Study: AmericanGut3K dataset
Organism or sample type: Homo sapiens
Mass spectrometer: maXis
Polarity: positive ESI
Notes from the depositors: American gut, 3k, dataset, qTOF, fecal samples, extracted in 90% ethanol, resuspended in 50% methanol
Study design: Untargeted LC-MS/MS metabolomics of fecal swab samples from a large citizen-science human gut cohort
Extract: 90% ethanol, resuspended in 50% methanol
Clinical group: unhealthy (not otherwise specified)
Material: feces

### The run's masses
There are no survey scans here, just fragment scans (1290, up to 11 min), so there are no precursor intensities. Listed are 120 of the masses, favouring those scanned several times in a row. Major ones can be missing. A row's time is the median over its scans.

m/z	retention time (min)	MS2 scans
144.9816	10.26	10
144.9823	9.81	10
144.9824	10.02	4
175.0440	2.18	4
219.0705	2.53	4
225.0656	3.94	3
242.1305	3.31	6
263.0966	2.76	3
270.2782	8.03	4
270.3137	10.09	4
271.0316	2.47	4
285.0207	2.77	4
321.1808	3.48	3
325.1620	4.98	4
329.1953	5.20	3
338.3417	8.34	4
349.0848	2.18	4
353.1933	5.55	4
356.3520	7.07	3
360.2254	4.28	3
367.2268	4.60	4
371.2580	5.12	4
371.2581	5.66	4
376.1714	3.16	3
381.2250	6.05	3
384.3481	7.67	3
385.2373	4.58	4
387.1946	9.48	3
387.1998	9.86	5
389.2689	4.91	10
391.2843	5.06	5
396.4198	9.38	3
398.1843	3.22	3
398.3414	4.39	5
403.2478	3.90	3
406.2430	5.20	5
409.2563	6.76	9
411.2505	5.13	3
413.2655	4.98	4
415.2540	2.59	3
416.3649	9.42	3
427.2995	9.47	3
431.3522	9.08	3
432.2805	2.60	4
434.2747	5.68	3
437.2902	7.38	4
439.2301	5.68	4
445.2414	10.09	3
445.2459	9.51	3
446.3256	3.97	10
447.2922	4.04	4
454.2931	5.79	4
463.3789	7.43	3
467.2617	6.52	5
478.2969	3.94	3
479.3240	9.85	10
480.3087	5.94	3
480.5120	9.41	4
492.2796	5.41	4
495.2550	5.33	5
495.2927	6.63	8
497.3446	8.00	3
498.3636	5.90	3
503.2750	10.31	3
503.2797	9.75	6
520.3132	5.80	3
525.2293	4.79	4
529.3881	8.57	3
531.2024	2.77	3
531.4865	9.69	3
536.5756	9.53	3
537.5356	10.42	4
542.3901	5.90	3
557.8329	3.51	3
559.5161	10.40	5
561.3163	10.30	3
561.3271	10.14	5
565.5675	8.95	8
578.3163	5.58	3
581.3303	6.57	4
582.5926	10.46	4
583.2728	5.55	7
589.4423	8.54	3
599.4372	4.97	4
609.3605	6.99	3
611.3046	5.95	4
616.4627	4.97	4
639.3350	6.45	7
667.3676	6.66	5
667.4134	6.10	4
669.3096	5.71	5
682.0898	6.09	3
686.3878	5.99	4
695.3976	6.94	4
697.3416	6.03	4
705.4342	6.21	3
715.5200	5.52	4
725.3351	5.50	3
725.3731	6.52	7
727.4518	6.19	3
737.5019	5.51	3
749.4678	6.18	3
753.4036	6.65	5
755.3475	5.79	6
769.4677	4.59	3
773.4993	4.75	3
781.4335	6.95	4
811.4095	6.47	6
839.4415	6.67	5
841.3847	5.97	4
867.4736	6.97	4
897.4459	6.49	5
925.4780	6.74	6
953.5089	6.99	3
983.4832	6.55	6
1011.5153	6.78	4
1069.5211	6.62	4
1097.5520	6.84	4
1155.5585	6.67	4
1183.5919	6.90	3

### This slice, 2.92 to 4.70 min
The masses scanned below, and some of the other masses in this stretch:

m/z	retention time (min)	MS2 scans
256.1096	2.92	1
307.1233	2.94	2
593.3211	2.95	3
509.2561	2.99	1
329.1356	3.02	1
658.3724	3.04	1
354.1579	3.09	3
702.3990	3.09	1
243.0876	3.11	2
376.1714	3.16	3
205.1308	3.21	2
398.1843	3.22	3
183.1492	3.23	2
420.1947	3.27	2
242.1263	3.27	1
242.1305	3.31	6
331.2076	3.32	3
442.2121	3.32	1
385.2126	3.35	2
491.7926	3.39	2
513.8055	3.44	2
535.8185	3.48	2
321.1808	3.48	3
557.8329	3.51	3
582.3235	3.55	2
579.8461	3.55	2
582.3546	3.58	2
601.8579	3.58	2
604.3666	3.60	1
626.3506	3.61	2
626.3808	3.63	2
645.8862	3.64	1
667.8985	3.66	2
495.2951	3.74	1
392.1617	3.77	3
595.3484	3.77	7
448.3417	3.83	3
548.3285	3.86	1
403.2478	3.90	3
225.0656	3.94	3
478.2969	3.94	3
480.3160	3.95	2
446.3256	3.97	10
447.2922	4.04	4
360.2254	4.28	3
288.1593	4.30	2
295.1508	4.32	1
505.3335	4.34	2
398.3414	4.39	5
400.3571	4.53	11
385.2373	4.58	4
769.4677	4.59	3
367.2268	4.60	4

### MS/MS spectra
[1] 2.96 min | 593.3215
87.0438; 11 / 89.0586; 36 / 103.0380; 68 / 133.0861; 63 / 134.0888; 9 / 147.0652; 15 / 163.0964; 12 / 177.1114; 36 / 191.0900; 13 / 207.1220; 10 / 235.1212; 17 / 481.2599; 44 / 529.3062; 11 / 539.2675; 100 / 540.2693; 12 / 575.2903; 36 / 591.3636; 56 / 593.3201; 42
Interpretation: Neutral losses: CH2O2 + H2O to 529.3062. Low-mass fragments fit 133.0861 C6H13O3+, 103.0380 C4H7O3+, 89.0586 C4H9O2+, 87.0438 C4H7O2+. Commonly read as 133.0861 (polyethylene glycol unit), 89.0586 (polyethylene glycol unit), though other structures fit. Candidate ion formulas, none certain: C31H49N2O7S+, score 0.08.

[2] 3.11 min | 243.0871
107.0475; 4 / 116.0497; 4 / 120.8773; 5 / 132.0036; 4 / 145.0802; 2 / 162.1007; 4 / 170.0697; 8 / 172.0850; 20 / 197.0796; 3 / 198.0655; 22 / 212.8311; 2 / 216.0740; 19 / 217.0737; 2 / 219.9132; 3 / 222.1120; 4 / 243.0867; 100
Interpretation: Composition C12H11N4O2+; not identified further. This scan alone may not settle the call.

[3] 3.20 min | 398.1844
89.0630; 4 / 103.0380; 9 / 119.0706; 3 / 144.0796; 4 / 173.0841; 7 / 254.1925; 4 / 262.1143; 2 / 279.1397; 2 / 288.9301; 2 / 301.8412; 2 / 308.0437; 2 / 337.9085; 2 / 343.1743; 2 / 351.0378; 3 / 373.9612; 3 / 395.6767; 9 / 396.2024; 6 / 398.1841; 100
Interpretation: Low-mass fragments fit 119.0706 C5H11O3+, 103.0380 C4H7O3+.

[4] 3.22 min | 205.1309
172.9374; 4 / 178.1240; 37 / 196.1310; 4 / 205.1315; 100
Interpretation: Ion formula probably C10H18N2NaO+. This scan alone may not settle the call.

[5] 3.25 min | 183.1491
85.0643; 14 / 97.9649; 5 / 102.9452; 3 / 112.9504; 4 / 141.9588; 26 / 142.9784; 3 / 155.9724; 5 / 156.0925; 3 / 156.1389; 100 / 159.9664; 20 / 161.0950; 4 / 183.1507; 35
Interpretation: Ion C10H19N2O+, likely [M+H]+ of C10H18N2O; structure open.
Peak assignments:
- 183.1507 = C10H19N2O+ (precursor)
- 156.1389 = C9H18NO+ (loss of HCN)
- 85.0643 = C5H9O+ (loss of C5H10N2)

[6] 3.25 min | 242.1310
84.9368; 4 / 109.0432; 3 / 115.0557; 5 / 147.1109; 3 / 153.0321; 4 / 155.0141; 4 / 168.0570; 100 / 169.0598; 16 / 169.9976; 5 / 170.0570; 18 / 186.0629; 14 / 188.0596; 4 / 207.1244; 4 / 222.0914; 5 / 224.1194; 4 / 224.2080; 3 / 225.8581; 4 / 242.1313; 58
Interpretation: Ion formula probably C13H21ClNO+. The call may need more than this one scan.
Peak assignments:
- 242.1313 = C13H21ClNO+ (precursor)
- 168.0570 = C9H11ClN+ (loss of C4H10O)
Chance of each structure for C13H20ClNO [M+H]+:
- threo-Dihydrobupropion, CC(NC(C)(C)C)C(O)c1cccc(Cl)c1: 0.52
- none of these: 0.48

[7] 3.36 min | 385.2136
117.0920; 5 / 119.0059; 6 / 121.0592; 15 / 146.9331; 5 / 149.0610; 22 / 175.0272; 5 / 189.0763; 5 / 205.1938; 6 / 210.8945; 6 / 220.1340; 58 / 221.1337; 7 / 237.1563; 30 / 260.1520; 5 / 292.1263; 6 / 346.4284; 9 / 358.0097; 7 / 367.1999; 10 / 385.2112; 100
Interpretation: Ion formula probably C22H29N2O4+. This scan alone may not settle the call.

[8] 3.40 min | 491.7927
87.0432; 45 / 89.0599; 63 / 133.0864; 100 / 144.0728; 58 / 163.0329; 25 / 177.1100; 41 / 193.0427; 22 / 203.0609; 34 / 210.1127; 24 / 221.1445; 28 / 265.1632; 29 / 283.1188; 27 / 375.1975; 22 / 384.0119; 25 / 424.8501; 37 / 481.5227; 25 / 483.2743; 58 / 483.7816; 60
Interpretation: Low-mass fragments fit 133.0864 C6H13O3+, 89.0599 C4H9O2+, 87.0432 C4H7O2+. Commonly read as 133.0864 (polyethylene glycol unit), 89.0599 (polyethylene glycol unit), though other structures fit.

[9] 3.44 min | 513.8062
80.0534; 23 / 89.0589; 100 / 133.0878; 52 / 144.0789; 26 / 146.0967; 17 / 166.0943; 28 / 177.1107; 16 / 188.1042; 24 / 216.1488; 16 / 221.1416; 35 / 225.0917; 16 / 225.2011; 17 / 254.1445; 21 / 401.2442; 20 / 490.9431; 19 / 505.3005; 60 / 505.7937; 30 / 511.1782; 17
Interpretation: Low-mass fragments fit 146.0967 C10H12N+, 89.0589 C4H9O2+. Commonly read as 89.0589 (polyethylene glycol unit), though other structures fit.

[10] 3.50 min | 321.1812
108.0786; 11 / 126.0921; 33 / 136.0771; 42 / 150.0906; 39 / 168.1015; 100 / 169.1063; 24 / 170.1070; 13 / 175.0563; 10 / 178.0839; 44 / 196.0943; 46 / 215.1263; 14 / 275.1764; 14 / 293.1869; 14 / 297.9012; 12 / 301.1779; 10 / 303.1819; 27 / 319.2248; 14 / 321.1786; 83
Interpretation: Ion formula probably C17H25N2O4+.

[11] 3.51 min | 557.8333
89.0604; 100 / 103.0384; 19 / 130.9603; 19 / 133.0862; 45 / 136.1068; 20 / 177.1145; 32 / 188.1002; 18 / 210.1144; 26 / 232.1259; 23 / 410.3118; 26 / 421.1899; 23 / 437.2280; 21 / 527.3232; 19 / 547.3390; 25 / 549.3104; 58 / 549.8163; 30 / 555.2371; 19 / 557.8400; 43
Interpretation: Low-mass fragments fit 133.0862 C6H13O3+, 103.0384 C4H7O3+, 89.0604 C4H9O2+. Commonly read as 133.0862 (polyethylene glycol unit), 89.0604 (polyethylene glycol unit), though other structures fit.

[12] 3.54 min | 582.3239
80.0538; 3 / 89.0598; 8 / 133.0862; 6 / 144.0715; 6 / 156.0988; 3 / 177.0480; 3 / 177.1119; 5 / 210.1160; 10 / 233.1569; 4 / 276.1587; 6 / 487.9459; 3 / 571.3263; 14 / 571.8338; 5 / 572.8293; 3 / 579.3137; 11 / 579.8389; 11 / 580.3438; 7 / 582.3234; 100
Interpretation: Low-mass fragments fit 133.0862 C6H13O3+, 89.0598 C4H9O2+. Commonly read as 133.0862 (polyethylene glycol unit), 89.0598 (polyethylene glycol unit), though other structures fit.

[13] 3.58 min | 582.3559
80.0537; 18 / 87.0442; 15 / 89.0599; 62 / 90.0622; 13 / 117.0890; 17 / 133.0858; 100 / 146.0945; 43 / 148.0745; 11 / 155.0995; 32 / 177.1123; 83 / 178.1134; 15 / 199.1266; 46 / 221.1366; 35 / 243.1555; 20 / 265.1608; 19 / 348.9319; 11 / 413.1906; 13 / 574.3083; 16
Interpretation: Low-mass fragments fit 89.0599 C4H9O2+, 87.0442 C4H7O2+. Commonly read as 89.0599 (polyethylene glycol unit), though other structures fit.

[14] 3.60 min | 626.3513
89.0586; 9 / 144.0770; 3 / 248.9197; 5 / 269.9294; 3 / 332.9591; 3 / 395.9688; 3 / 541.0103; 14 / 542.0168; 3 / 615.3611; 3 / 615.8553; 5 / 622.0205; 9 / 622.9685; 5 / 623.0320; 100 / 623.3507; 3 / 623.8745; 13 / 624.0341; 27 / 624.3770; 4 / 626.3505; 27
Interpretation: Ion formula probably C30H53NNaO11+. This ion alone may not settle the call. Some main peaks are unassigned, so the spectrum may be mixed.

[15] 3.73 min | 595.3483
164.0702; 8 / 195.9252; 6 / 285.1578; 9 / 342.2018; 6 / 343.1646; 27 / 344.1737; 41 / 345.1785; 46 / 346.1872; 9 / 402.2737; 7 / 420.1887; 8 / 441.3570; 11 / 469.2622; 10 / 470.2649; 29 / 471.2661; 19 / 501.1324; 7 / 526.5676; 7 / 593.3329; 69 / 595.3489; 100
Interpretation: Ion formula probably C33H47N4O6+. Likely class: Tetrapyrroles and derivatives.
Peak assignments:
- 595.3489 = C33H47N4O6+ (precursor)
- 471.2661 = C30H35N2O3+
- 469.2622 = C31H35NO3+•
- 420.1887 = C24H26N3O4+
- 402.2737 = C23H36N3O3+
- 346.1872 = C19H26N2O4+•
- 345.1785 = C19H25N2O4+
- 344.1737 = C22H22N3O+
- 343.1646 = C19H23N2O4+
- 342.2018 = C16H28N3O5+
- 285.1578 = C17H21N2O2+
- 164.0702 = C9H10NO2+

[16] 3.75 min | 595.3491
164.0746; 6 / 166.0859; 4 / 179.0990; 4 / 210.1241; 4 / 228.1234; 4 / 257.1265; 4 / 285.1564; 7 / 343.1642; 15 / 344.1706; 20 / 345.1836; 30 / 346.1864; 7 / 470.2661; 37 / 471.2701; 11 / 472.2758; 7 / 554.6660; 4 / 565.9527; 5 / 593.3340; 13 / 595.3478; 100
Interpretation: Ion C33H47N4O6+, likely [M+H]+ of C33H46N4O6; structure open. This scan alone may not settle the call.
Peak assignments:
- 595.3478 = C33H47N4O6+ (precursor)
- 345.1836 = C24H25O2+
- 344.1706 = C19H24N2O4+•
- 343.1642 = C19H23N2O4+
- 257.1265 = C15H17N2O2+
- 228.1234 = C11H18NO4+
- 210.1241 = C10H16N3O2+
- 166.0859 = C9H12NO2+

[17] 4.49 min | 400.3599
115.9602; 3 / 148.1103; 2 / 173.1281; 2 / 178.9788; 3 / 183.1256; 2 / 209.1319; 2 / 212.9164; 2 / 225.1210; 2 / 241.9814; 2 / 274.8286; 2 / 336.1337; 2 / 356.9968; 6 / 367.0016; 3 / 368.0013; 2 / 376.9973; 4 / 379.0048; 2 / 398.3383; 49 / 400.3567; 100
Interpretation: Ion formula probably C27H46NO+. This scan alone may not settle the call.

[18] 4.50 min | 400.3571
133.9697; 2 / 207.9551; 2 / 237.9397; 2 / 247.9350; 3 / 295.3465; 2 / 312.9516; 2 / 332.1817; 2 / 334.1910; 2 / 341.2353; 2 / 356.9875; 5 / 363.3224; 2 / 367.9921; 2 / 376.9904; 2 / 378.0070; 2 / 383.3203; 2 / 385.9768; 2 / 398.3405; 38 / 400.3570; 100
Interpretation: Composition C27H46NO+; not identified further. This scan alone may not settle the call.

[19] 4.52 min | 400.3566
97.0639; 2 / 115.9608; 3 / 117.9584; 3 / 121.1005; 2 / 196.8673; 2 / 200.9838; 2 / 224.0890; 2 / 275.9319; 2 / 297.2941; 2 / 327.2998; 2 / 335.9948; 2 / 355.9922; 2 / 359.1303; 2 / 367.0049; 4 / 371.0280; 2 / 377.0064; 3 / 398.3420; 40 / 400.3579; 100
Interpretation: Composition C27H46NO+; not identified further. This scan alone may not settle the call.

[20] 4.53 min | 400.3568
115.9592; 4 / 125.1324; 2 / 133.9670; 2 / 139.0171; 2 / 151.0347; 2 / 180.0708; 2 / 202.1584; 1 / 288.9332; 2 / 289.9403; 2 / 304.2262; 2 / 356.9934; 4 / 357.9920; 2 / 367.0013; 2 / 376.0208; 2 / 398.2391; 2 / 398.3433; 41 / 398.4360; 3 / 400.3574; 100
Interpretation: Ion formula probably C27H46NO+.

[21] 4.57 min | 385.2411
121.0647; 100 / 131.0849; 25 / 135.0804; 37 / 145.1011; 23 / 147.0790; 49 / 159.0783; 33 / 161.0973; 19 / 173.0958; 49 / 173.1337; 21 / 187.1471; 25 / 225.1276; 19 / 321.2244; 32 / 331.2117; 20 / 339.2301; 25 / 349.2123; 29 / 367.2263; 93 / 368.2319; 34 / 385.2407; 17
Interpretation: Neutral losses: CH2O2 + H2O to 321.2244. Low-mass fragments fit 145.1011 C11H13+, 131.0849 C10H11+. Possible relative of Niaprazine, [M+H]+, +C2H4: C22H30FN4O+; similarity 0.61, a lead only.

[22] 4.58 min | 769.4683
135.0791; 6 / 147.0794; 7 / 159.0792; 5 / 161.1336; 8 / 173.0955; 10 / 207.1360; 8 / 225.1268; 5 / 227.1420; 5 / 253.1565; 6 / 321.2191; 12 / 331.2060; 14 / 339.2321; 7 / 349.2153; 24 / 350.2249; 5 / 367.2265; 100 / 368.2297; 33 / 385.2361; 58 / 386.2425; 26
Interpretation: Ion formula probably C48H65O8+.
Peak assignments:
- 386.2425 = C24H34O4+•
- 385.2361 = C24H33O4+
- 367.2265 = C24H31O3+
- 349.2153 = C24H29O2+
- 339.2321 = C23H31O2+
- 331.2060 = C24H27O+
- 321.2191 = C23H29O+
- 227.1420 = C16H19O+
- 225.1268 = C16H17O+
- 173.0955 = C12H13O+
- 159.0792 = C11H11O+
- 147.0794 = C10H11O+

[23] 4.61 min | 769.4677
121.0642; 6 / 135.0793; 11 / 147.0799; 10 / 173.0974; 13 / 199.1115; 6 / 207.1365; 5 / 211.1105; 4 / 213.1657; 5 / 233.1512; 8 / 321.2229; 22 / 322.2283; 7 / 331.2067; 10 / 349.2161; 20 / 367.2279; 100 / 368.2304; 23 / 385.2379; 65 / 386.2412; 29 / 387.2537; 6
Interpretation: Ion formula probably C48H65O8+.
Peak assignments:
- 387.2537 = C24H35O4+
- 385.2379 = C24H33O4+
- 367.2279 = C24H31O3+
- 349.2161 = C24H29O2+
- 331.2067 = C24H27O+
- 211.1105 = C15H15O+
- 207.1365 = C13H19O2+
- 199.1115 = C14H15O+
- 147.0799 = C10H11O+
- 135.0793 = C9H11O+
- 121.0642 = C8H9O+

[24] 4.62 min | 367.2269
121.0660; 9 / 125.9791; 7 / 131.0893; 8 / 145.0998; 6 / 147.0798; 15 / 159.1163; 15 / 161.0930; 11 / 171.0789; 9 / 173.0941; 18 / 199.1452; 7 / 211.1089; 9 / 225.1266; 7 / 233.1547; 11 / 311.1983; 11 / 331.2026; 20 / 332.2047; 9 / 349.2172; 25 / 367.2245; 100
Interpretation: Composition C24H31O3+; not identified further. This scan alone may not settle the call.

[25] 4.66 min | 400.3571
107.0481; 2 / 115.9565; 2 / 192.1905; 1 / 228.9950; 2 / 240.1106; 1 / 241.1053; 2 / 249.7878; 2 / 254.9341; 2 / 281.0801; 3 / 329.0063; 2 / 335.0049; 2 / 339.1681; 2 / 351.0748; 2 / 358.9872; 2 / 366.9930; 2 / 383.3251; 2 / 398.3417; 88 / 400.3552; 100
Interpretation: Composition C27H46NO+; not identified further. This scan alone may not settle the call.

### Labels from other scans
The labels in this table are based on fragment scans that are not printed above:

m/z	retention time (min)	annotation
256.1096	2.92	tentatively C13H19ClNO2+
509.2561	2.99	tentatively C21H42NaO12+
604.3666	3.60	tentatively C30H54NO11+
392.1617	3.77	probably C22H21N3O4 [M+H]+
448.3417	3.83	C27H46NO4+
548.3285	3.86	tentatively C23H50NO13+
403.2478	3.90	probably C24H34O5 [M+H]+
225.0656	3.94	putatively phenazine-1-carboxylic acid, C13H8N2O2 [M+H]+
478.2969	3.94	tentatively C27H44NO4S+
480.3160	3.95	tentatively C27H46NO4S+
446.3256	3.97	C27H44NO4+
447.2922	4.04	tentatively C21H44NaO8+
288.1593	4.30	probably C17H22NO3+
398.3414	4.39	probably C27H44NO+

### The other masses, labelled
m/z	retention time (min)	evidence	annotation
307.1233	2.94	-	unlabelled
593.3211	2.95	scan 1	unlabelled
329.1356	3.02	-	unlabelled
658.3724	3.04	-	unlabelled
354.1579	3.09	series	probably a PEG-type polymer or detergent, one of a series with steps of C2H4O
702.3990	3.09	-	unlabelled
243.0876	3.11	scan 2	probably C12H11N4O2+
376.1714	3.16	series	probably a PEG-type polymer or detergent, one of a series with steps of C2H4O
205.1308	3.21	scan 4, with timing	probably [M+Na]+ of the molecule that gives 183.1492 (C10H18N2O)
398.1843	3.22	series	probably a PEG-type polymer or detergent, one of a series with steps of C2H4O
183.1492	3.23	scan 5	probably C10H18N2O [M+H]+
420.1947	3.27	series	probably a PEG-type polymer or detergent, one of a series with steps of C2H4O
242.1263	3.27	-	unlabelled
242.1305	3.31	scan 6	tentatively C13H21ClNO+
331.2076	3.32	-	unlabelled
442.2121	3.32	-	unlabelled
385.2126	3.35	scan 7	tentatively C22H29N2O4+
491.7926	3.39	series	probably a PEG-type polymer or detergent, one of a series with steps of C2H4O
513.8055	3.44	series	probably a PEG-type polymer or detergent, one of a series with steps of C2H4O
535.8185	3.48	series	probably a PEG-type polymer or detergent, one of a series with steps of C2H4O
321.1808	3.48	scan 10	tentatively C17H25N2O4+
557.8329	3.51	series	probably a PEG-type polymer or detergent, one of a series with steps of C2H4O
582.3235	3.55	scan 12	unlabelled
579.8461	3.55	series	probably a PEG-type polymer or detergent, one of a series with steps of C2H4O
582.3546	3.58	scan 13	unlabelled
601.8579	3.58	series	probably a PEG-type polymer or detergent, one of a series with steps of C2H4O
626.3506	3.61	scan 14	tentatively C30H53NNaO11+ (the spectrum may be mixed)
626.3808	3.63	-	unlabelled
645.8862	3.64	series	probably a PEG-type polymer or detergent, one of a series with steps of C2H4O
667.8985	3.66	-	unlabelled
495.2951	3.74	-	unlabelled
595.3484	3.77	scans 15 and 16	probably C33H46N4O6 [M+H]+
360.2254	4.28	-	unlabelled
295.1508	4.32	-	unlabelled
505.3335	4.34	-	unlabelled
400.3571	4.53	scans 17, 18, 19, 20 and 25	tentatively C27H46NO+
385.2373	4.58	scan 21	unlabelled
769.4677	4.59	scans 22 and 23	tentatively C48H65O8+
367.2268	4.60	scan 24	probably C24H31O3+

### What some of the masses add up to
- At 3.23 min, 2 masses probably come from one molecule, C10H18N2O: 183.1492 [M+H]+ and 205.1308 [M+Na]+.